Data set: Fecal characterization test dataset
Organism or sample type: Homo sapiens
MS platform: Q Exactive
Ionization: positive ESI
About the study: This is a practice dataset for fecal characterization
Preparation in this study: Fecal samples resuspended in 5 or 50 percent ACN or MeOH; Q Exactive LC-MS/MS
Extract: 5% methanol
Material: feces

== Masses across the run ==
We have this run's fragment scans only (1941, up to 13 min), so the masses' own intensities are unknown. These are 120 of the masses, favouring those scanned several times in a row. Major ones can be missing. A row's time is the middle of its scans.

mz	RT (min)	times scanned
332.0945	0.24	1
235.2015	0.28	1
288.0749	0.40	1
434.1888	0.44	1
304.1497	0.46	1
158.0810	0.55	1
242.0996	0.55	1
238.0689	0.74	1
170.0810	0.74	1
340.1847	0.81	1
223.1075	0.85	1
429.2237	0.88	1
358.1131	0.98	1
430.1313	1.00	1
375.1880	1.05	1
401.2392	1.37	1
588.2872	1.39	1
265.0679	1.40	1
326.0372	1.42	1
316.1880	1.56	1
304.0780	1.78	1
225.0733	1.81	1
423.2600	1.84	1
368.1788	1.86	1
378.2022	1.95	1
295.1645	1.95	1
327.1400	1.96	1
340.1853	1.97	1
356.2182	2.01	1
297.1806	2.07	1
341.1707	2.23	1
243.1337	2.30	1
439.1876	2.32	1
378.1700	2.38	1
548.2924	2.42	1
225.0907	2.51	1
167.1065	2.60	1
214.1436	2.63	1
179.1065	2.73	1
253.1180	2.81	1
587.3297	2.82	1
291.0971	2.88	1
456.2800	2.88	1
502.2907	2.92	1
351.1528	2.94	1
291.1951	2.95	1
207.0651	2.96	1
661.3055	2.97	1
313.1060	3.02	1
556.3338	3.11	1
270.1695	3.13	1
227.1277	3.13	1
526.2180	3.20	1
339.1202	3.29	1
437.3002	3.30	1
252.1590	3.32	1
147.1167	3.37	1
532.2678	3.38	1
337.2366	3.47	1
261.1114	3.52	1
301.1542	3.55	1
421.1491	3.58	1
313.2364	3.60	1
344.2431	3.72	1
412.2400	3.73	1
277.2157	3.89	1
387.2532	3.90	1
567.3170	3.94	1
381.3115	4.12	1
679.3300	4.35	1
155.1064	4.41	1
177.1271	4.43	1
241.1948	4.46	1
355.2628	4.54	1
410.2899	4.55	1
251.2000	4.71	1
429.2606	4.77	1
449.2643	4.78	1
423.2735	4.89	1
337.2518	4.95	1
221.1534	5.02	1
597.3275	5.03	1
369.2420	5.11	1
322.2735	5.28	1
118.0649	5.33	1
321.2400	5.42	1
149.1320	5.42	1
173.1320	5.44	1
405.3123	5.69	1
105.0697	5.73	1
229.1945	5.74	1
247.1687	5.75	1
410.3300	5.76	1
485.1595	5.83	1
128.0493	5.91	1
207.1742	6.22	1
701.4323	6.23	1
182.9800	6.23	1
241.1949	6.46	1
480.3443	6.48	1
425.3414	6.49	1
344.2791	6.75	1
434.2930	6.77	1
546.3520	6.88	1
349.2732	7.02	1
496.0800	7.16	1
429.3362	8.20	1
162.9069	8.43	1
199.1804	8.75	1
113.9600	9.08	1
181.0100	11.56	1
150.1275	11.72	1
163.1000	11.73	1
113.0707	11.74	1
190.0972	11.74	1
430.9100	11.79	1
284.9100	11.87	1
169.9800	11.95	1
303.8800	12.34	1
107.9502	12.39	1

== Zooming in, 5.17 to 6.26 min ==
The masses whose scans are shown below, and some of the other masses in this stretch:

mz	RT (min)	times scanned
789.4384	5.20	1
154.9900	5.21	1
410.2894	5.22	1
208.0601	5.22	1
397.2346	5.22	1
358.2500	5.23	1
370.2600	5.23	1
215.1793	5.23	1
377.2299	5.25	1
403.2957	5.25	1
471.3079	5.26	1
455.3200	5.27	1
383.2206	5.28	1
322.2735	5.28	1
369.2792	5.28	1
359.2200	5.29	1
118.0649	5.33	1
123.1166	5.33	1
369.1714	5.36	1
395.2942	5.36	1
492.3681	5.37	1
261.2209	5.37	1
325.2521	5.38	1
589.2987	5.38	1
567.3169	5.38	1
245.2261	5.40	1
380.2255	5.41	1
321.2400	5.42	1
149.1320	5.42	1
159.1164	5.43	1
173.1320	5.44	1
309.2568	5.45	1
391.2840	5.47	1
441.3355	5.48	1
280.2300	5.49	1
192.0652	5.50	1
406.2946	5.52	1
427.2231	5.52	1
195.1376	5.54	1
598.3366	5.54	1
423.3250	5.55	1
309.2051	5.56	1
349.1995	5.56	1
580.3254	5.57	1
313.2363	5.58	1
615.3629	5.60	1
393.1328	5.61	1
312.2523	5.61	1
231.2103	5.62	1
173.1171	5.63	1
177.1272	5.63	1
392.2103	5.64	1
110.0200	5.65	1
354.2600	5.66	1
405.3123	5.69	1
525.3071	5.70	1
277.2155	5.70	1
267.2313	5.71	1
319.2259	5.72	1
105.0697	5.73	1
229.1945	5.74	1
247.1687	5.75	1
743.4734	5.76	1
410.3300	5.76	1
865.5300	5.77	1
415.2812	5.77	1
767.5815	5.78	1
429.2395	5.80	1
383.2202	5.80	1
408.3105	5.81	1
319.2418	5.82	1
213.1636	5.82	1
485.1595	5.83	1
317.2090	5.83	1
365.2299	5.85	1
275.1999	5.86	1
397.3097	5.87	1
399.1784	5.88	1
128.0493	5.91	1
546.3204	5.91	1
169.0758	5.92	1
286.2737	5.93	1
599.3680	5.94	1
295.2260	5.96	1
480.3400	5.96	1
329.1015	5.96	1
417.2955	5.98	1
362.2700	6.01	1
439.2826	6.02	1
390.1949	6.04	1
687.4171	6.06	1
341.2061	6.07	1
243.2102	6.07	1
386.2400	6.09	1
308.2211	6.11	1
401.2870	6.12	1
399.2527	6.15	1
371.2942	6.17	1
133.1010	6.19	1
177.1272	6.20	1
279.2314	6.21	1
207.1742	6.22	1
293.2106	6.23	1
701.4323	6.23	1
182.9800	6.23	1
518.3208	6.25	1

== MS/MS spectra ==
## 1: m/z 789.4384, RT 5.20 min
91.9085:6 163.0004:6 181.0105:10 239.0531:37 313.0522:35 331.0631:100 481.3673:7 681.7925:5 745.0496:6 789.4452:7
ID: C41H66NaO13+; most likely C41H66O13 as [M+Na]+. No structure assigned.
Fragment ions: 163.0004 C6H4NaO4+ | 181.0105 C6H6NaO5+ | 239.0531 C9H12NaO6+ | 313.0522 C11H14NaO9+ | 331.0631 C11H16NaO10+ | 481.3673 C32H49O3+ | 789.4452 C41H66NaO13+ (precursor)

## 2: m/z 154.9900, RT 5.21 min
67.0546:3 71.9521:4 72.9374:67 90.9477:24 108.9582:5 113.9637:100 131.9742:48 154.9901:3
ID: Likely inorganic or metal-containing ion.

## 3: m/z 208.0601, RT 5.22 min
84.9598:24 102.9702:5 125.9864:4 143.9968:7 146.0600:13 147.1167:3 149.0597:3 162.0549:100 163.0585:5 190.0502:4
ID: C10H10NO4+; most likely C10H9NO4 as [M+H]+. No structure assigned.
Fragment ions: 146.0600 C9H8NO+ (loss of CH2O3) | 162.0549 C9H8NO2+ (loss of CH2O2)

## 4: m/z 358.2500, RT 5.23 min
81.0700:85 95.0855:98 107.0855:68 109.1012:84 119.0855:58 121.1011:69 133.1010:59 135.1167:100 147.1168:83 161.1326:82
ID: Tentative formulas, best first: C19H37NO3P+, score 0.62. The first would be C19H36NO3P as [M+H]+. Assuming C19H37NO3P+: fragments: 161.1326 C12H17+, 147.1168 C11H15+, 135.1167 C10H15+, 133.1010 C10H13+, 121.1011 C9H13+, 119.0855 C9H11+, 109.1012 C8H13+, 107.0855 C8H11+, 95.0855 C7H11+, 81.0700 C6H9+.

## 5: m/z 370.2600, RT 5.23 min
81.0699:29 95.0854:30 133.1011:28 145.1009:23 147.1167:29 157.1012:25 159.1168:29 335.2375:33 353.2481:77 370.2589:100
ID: Ion formula probably C20H36NO5+.
Fragment ions: 81.0699 C6H9+ | 95.0854 C7H11+ | 133.1011 C10H13+ | 145.1009 C11H13+ | 147.1167 C11H15+ | 157.1012 C12H13+ | 159.1168 C12H15+ | 370.2589 C20H36NO5+ (precursor)

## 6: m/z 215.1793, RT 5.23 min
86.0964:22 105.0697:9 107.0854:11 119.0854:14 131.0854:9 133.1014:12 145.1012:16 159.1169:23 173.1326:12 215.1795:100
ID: Losses from the precursor: C3H6 to 173.1326, C4H8 to 159.1169. Small ions: 173.1326 C13H17+, 159.1169 C12H15+, 145.1012 C11H13+, 133.1014 C10H13+, 131.0854 C10H11+, 119.0854 C9H11+, 107.0854 C8H11+, 105.0697 C8H9+.

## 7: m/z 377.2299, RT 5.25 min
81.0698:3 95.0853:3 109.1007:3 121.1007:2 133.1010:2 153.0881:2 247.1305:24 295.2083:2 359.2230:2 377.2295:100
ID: C20H34NaO5+; most likely C20H34O5 as [M+Na]+. No structure assigned.
Fragment ions: 81.0698 C6H9+ | 95.0853 C7H11+ | 109.1007 C8H13+ | 121.1007 C9H13+ | 133.1010 C10H13+ | 153.0881 C7H14NaO2+ | 247.1305 C13H20NaO3+ | 377.2295 C20H34NaO5+ (precursor)

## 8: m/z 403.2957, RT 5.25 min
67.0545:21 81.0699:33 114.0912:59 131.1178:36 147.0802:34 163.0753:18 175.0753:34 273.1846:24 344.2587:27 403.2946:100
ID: Ion formula probably C24H39N2O3+.
Fragment ions: 67.0545 C5H7+ | 81.0699 C6H9+ | 114.0912 C6H12NO+ | 131.1178 C6H15N2O+ | 147.0802 C10H11O+ | 163.0753 C10H11O2+ | 175.0753 C11H11O2+ | 273.1846 C18H25O2+ | 344.2587 C22H34NO2+ (loss of C2H5NO) | 403.2946 C24H39N2O3+ (precursor)

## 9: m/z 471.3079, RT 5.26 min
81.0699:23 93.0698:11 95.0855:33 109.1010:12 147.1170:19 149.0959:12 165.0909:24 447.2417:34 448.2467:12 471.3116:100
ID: Small ions: 149.0959 C10H13O+, 147.1170 C11H15+, 109.1010 C8H13+, 95.0855 C7H11+, 93.0698 C7H9+, 81.0699 C6H9+.

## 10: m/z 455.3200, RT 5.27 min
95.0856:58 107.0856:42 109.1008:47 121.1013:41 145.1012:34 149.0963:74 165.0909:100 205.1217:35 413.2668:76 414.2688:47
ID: Small ions: 149.0963 C10H13O+, 145.1012 C11H13+, 121.1013 C9H13+, 109.1008 C8H13+, 107.0856 C8H11+, 95.0856 C7H11+.

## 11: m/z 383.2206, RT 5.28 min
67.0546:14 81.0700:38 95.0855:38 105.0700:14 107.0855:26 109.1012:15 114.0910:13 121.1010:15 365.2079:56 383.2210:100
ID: Ion formula probably C24H31O4+.
Chance of each structure for C24H30O4 [M+H]+: 0.10 C=C1CC(C)(C)C2CC(O)CCC2(C)C1COc1ccc2ccc(=O)oc2c1 | 0.05 CC1=CCC2C(C)(C)C(O)CCC2(C)C1COc1ccc2ccc(=O)oc2c1 | 0.85 other
Fragment ions: 67.0546 C5H7+ | 81.0700 C6H9+ | 95.0855 C7H11+ | 105.0700 C8H9+ | 107.0855 C8H11+ | 109.1012 C8H13+ | 121.1010 C9H13+ | 383.2210 C24H31O4+ (precursor)

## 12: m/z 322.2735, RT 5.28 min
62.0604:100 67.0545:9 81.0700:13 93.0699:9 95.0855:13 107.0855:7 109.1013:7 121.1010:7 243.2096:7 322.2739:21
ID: Tentatively the lipid NAE 18:3 (C20H35NO2, [M+H]+).
Fragment ions: 62.0604 C2H8NO+ | 67.0545 C5H7+ | 81.0700 C6H9+ | 93.0699 C7H9+ | 95.0855 C7H11+ | 107.0855 C8H11+ | 109.1013 C8H13+ | 121.1010 C9H13+ | 243.2096 C18H27+ | 322.2739 C20H36NO2+ (precursor)

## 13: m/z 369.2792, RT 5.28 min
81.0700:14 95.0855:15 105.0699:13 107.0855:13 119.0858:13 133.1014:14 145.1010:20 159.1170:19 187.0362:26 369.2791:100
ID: Ion formula probably C25H37O2+.
Fragment ions: 81.0700 C6H9+ | 95.0855 C7H11+ | 105.0699 C8H9+ | 107.0855 C8H11+ | 119.0858 C9H11+ | 133.1014 C10H13+ | 145.1010 C11H13+ | 159.1170 C12H15+ | 369.2791 C25H37O2+ (precursor)

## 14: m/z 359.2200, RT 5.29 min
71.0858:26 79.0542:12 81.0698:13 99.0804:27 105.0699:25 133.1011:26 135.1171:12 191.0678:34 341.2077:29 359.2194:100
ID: Ion formula probably C20H32NaO4+. Another ion of the same compound would help confirm this.
Fragment ions: 71.0858 C5H11+ | 79.0542 C6H7+ | 81.0698 C6H9+ | 99.0804 C6H11O+ | 105.0699 C8H9+ | 133.1011 C10H13+ | 135.1171 C10H15+ | 191.0678 C9H12NaO3+ | 341.2077 C20H30NaO3+ (loss of H2O) | 359.2194 C20H32NaO4+ (precursor)

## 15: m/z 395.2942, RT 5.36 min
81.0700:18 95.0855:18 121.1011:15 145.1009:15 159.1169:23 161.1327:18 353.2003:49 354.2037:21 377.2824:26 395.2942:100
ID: The ion is C27H39O2+.
Fragment ions: 81.0700 C6H9+ | 95.0855 C7H11+ | 121.1011 C9H13+ | 145.1009 C11H13+ | 159.1169 C12H15+ | 161.1327 C12H17+ | 377.2824 C27H37O+ (loss of H2O) | 395.2942 C27H39O2+ (precursor)

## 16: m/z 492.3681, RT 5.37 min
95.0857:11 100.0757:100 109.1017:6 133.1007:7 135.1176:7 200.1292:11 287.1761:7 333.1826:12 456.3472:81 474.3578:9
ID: Tentatively Val-DCA, CC(C)C(NC(=O)CCC(C)C1CCC2C3CCC4CC(O)CCC4(C)C3CC(O)C12C)C(=O)O or a related isomer (C29H49NO5, [M+H]+).
Fragment ions: 95.0857 C7H11+ | 100.0757 C5H10NO+ | 109.1017 C8H13+ | 133.1007 C10H13+ | 135.1176 C10H15+ | 456.3472 C29H46NO3+ (loss of 2 H2O) | 474.3578 C29H48NO4+ (loss of H2O)

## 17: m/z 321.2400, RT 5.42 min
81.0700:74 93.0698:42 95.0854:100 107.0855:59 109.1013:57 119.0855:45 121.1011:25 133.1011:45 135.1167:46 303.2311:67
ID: C20H33O3+; most likely C20H32O3 as [M+H]+. No structure assigned.
Fragment ions: 81.0700 C6H9+ | 93.0698 C7H9+ | 95.0854 C7H11+ | 107.0855 C8H11+ | 109.1013 C8H13+ | 119.0855 C9H11+ | 121.1011 C9H13+ | 133.1011 C10H13+ | 135.1167 C10H15+ | 303.2311 C20H31O2+ (loss of H2O)

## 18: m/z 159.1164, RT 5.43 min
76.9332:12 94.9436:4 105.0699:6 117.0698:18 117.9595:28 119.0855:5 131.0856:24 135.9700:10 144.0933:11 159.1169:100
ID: The ion is C12H15+. Possibly formed in the source.
Fragment ions: 105.0699 C8H9+ (loss of C4H6) | 117.0698 C9H9+ (loss of C3H6) | 119.0855 C9H11+ (loss of C3H4) | 131.0856 C10H11+ (loss of C2H4) | 144.0933 C11H12+• | 159.1169 C12H15+ (precursor)

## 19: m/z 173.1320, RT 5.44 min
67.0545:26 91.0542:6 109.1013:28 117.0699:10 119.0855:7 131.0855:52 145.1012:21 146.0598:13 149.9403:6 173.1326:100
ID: Ion formula probably C13H17+. A better scan would help confirm this.
Fragment ions: 67.0545 C5H7+ | 91.0542 C7H7+ (loss of C6H10) | 109.1013 C8H13+ (loss of C5H4) | 117.0699 C9H9+ (loss of C4H8) | 119.0855 C9H11+ (loss of C4H6) | 131.0855 C10H11+ (loss of C3H6) | 145.1012 C11H13+ (loss of C2H4) | 173.1326 C13H17+ (precursor)

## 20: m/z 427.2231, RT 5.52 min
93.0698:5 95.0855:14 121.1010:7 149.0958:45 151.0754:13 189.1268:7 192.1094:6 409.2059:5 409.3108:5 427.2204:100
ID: Small ions: 149.0958 C10H13O+, 121.1010 C9H13+, 95.0855 C7H11+, 93.0698 C7H9+. Tentative formulas, best first: C24H31N2O5+, score 0.16.

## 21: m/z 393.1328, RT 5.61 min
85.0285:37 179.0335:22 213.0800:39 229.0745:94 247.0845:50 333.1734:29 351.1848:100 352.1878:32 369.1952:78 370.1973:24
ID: C23H21O6+; most likely C23H20O6 as [M+H]+. No structure assigned. Much of the strong signal is not assigned to this ion.

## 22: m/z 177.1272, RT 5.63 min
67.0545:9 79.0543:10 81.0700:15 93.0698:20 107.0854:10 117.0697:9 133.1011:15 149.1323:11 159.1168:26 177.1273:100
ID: The ion is C12H17O+.
Fragment ions: 67.0545 C5H7+ | 79.0543 C6H7+ (loss of C6H10O) | 81.0700 C6H9+ (loss of C6H8O) | 93.0698 C7H9+ (loss of C5H8O) | 107.0854 C8H11+ (loss of C4H6O) | 117.0697 C9H9+ (loss of C3H8O) | 133.1011 C10H13+ (loss of C2H4O) | 149.1323 C11H17+ (loss of CO) | 159.1168 C12H15+ (loss of H2O) | 177.1273 C12H17O+ (precursor)

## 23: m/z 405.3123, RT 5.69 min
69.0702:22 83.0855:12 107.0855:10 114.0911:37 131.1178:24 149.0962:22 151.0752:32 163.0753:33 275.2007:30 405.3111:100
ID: The ion is C27H42NaO+. Another ion of the same compound would help confirm this.

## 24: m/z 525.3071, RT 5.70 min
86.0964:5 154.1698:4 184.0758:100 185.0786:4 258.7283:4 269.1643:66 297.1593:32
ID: Tentative formulas, best first: C29H41N4O5+, score 0.09.

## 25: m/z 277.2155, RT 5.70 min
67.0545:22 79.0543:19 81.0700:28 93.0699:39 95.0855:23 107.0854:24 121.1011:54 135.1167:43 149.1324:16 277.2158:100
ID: The ion is C18H29O2+.
Fragment ions: 67.0545 C5H7+ | 79.0543 C6H7+ | 81.0700 C6H9+ | 93.0699 C7H9+ | 95.0855 C7H11+ | 107.0854 C8H11+ | 121.1011 C9H13+ | 135.1167 C10H15+ | 149.1324 C11H17+ | 277.2158 C18H29O2+ (precursor)

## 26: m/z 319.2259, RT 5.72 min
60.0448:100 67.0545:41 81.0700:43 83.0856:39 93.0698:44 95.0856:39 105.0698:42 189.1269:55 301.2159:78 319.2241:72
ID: Losses from the precursor: H2O to 301.2159. Small ions: 105.0698 C8H9+, 95.0856 C7H11+, 93.0698 C7H9+, 83.0856 C6H11+, 81.0700 C6H9+, 67.0545 C5H7+, 60.0448 C2H6NO+.

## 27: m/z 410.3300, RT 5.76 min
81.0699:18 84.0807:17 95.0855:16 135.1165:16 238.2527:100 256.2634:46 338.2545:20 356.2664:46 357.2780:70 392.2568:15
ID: Small ions: 135.1165 C10H15+, 95.0855 C7H11+, 84.0807 C5H10N+, 81.0699 C6H9+. Commonly read as 84.0807 (lysine or pipecolate immonium), though other structures fit.

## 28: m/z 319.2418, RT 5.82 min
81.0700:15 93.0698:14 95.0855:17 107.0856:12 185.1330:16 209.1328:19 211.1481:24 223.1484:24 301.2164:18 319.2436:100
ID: Ion formula probably C24H31+. A better scan would help confirm this.
Fragment ions: 81.0700 C6H9+ | 93.0698 C7H9+ | 95.0855 C7H11+ | 107.0856 C8H11+ | 185.1330 C14H17+ | 209.1328 C16H17+ | 211.1481 C16H19+ | 223.1484 C17H19+ (loss of C7H12) | 319.2436 C24H31+ (precursor)

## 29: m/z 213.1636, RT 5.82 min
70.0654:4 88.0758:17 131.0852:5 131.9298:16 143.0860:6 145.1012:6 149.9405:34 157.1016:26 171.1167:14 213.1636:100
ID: Losses from the precursor: C3H6 to 171.1167, C4H8 to 157.1016, C5H8 to 145.1012. Small ions: 171.1167 C13H15+, 157.1016 C12H13+, 145.1012 C11H13+, 143.0860 C11H11+, 131.0852 C10H11+.

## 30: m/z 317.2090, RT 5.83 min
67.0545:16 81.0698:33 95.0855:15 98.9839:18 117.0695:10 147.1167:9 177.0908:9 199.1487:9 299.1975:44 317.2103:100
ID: Small ions: 147.1167 C11H15+, 117.0695 C9H9+, 95.0855 C7H11+, 81.0698 C6H9+, 67.0545 C5H7+.

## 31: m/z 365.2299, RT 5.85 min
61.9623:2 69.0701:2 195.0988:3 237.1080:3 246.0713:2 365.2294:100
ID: Ion formula probably C19H34NaO5+. A better scan would help confirm this.

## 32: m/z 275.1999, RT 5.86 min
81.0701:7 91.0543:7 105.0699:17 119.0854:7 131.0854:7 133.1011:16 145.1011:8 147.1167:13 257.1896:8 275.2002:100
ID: The ion is C18H27O2+.
Fragment ions: 81.0701 C6H9+ | 91.0543 C7H7+ | 105.0699 C8H9+ | 119.0854 C9H11+ | 131.0854 C10H11+ | 133.1011 C10H13+ | 145.1011 C11H13+ | 147.1167 C11H15+ | 257.1896 C18H25O+ (loss of H2O) | 275.2002 C18H27O2+ (precursor)

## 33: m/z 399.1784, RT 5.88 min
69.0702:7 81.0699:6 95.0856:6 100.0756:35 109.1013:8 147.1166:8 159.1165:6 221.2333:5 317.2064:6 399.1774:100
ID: Small ions: 159.1165 C12H15+, 147.1166 C11H15+, 109.1013 C8H13+, 100.0756 C5H10NO+, 95.0856 C7H11+, 81.0699 C6H9+, 69.0702 C5H9+.

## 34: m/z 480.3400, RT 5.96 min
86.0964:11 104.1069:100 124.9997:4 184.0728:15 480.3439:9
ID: Small ions: 104.1069 C5H14NO+, 86.0964 C5H12N+. Commonly read as 104.1069 (choline), though other structures fit.

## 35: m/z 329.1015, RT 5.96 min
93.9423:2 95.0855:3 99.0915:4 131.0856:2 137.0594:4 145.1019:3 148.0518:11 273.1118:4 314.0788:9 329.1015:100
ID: C18H17O6+; most likely C18H16O6 as [M+H]+. No structure assigned.
Fragment ions: 95.0855 C7H11+ | 131.0856 C10H11+ | 137.0594 C8H9O2+ | 145.1019 C11H13+ | 148.0518 C9H8O2+• | 273.1118 C16H17O4+ (loss of C2O2) | 314.0788 C17H14O6+• | 329.1015 C18H17O6+ (precursor)

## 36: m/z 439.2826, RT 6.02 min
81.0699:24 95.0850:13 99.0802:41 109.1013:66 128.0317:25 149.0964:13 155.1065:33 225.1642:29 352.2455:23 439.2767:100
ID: Small ions: 155.1065 C9H15O2+, 149.0964 C10H13O+, 109.1013 C8H13+, 99.0802 C6H11O+, 95.0850 C7H11+, 81.0699 C6H9+. Tentative formulas, best first: C28H39O4+, score 0.30; C21H44O7P+, score 0.10.

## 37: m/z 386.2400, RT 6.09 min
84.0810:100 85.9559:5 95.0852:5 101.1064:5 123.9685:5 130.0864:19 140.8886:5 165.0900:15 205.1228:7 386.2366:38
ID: Small ions: 130.0864 C6H12NO2+, 95.0852 C7H11+, 84.0810 C5H10N+. Commonly read as 84.0810 (lysine or pipecolate immonium), though other structures fit.

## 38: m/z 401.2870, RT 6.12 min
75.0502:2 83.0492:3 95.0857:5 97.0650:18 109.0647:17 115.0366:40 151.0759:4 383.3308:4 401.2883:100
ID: Ion formula probably C20H42NaO6+. This spectrum alone may not be enough to confirm it.
Fragment ions: 83.0492 C5H7O+ | 95.0857 C7H11+ | 97.0650 C6H9O+ | 109.0647 C7H9O+ | 115.0366 C3H8NaO3+ | 151.0759 C9H11O2+ | 401.2883 C20H42NaO6+ (precursor)

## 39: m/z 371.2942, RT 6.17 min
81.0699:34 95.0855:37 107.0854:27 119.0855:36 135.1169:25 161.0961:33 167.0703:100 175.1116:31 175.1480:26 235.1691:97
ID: The ion is C25H39O2+.
Fragment ions: 81.0699 C6H9+ | 95.0855 C7H11+ | 107.0854 C8H11+ | 119.0855 C9H11+ | 135.1169 C10H15+ | 161.0961 C11H13O+ | 175.1116 C12H15O+ | 175.1480 C13H19+ | 235.1691 C15H23O2+

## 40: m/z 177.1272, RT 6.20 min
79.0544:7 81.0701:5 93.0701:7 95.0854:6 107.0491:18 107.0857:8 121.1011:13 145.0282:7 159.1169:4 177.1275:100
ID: The ion is C12H17O+.
Fragment ions: 79.0544 C6H7+ (loss of C6H10O) | 81.0701 C6H9+ (loss of C6H8O) | 93.0701 C7H9+ (loss of C5H8O) | 95.0854 C7H11+ (loss of C5H6O) | 107.0491 C7H7O+ (loss of C5H10) | 107.0857 C8H11+ (loss of C4H6O) | 121.1011 C9H13+ (loss of C3H4O) | 159.1169 C12H15+ (loss of H2O) | 177.1275 C12H17O+ (precursor)

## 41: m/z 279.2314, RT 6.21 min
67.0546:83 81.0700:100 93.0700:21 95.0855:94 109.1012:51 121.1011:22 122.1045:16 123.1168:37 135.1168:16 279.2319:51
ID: The ion is C18H31O2+.
Fragment ions: 67.0546 C5H7+ | 81.0700 C6H9+ | 93.0700 C7H9+ | 95.0855 C7H11+ | 109.1012 C8H13+ | 121.1011 C9H13+ | 123.1168 C9H15+ | 135.1168 C10H15+ | 279.2319 C18H31O2+ (precursor)

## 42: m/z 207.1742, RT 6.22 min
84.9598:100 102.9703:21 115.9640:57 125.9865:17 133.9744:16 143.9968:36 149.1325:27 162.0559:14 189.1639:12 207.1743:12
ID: The ion is C14H23O+. Much of the strong signal is not assigned to this ion.

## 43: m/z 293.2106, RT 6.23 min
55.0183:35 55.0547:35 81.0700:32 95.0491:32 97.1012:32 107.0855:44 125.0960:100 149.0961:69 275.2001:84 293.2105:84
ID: The ion is C18H29O3+.
Fragment ions: 55.0183 C3H3O+ | 55.0547 C4H7+ | 81.0700 C6H9+ | 95.0491 C6H7O+ | 97.1012 C7H13+ | 107.0855 C8H11+ | 125.0960 C8H13O+ | 149.0961 C10H13O+ | 275.2001 C18H27O2+ (loss of H2O) | 293.2105 C18H29O3+ (precursor)

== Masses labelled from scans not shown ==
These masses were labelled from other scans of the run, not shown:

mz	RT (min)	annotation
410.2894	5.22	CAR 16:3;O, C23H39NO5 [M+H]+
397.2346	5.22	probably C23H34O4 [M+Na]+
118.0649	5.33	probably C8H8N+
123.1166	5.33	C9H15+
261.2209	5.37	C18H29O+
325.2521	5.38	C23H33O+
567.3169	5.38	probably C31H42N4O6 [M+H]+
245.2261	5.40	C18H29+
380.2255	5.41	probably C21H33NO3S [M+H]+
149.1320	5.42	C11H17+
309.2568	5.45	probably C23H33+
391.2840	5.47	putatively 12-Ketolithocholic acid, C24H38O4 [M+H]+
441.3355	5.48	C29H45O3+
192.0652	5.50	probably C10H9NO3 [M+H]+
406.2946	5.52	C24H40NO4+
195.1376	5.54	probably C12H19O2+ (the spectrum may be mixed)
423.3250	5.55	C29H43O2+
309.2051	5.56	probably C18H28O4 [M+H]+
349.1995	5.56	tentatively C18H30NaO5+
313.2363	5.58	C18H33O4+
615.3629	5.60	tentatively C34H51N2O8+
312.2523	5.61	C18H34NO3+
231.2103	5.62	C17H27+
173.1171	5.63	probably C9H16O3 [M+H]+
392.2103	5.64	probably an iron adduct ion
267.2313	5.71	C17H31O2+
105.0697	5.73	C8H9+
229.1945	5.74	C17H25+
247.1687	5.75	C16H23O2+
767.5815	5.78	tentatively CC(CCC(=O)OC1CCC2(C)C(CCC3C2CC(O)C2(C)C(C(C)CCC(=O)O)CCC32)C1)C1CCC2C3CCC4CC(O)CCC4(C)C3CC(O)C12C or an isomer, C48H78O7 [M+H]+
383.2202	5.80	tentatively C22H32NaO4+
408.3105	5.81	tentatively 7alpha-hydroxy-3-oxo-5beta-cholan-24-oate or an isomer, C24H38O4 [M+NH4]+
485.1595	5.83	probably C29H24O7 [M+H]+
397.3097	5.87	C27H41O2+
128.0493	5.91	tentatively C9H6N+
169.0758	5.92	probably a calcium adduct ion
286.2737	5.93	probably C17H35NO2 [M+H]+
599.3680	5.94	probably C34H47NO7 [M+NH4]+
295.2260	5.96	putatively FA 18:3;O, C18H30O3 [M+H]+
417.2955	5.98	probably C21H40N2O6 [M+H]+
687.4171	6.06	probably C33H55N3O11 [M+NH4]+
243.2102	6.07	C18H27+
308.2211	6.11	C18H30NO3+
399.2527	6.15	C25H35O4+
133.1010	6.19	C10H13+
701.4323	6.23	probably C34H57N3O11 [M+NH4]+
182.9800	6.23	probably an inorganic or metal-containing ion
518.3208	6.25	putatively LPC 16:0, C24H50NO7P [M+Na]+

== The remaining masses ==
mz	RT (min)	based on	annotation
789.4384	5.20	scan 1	probably C41H66O13 [M+Na]+
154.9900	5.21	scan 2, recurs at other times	probably an inorganic or metal-containing ion (perhaps background, or a peak's tail)
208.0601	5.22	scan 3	probably C10H9NO4 [M+H]+
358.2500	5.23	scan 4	not assigned
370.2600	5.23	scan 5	tentatively C20H36NO5+
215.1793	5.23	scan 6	not assigned
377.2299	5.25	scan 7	probably C20H34O5 [M+Na]+
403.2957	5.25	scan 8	tentatively C24H39N2O3+
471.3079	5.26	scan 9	not assigned
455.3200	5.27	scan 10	not assigned
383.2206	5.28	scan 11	tentatively C24H31O4+
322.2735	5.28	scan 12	tentatively NAE 18:3, C20H35NO2 [M+H]+
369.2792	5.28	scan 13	tentatively C25H37O2+
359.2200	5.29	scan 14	tentatively C20H32NaO4+
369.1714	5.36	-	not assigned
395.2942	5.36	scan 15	C27H39O2+
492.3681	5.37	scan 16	tentatively Val-DCA or an isomer, C29H49NO5 [M+H]+
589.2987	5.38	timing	probably [M+Na]+ of the molecule that gives 567.3169 (C31H42N4O6)
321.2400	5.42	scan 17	probably C20H32O3 [M+H]+
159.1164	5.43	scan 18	C12H15+
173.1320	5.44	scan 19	tentatively C13H17+
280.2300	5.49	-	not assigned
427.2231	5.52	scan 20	not assigned
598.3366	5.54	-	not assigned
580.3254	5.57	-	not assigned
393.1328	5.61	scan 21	probably C23H20O6 [M+H]+ (the spectrum may be mixed)
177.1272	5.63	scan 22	C12H17O+
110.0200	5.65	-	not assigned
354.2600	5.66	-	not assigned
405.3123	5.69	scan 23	probably C27H42NaO+
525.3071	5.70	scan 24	not assigned
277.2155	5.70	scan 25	C18H29O2+
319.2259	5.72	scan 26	not assigned
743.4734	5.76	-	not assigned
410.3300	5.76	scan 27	not assigned
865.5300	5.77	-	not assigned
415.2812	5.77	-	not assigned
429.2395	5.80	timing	probably [M+K]+ of the molecule that gives 408.3105 (tentatively 7alpha-hydroxy-3-oxo-5beta-cholan-24-oate or an isomer)
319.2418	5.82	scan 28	tentatively C24H31+
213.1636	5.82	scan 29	not assigned
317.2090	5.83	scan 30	not assigned
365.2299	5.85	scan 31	tentatively C19H34NaO5+
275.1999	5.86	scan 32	C18H27O2+
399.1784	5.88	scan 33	not assigned
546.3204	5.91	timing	probably [M+H-2H2O]+ of the molecule that gives 599.3680 (C34H47NO7)
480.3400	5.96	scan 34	not assigned
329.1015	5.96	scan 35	probably C18H16O6 [M+H]+
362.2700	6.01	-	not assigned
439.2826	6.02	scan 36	not assigned
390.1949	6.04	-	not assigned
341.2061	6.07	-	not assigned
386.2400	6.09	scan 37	not assigned
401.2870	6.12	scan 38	tentatively C20H42NaO6+
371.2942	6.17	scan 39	C25H39O2+
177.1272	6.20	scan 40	C12H17O+
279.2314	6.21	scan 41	C18H31O2+
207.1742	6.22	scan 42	probably C14H23O+ (the spectrum may be mixed)
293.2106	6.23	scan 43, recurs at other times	C18H29O3+ (perhaps background, or a peak's tail)

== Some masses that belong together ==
- At 5.38 min, 2 masses probably come from one molecule, C31H42N4O6: 567.3169 [M+H]+ and 589.2987 [M+Na]+.
- At 5.81 min, 2 masses probably come from one molecule, tentatively 7alpha-hydroxy-3-oxo-5beta-cholan-24-oate or an isomer (C24H38O4): 408.3105 [M+NH4]+ and 429.2395 [M+K]+.
- At 5.94 min, 2 masses probably come from one molecule, C34H47NO7: 599.3680 [M+NH4]+ and 546.3204 [M+H-2H2O]+.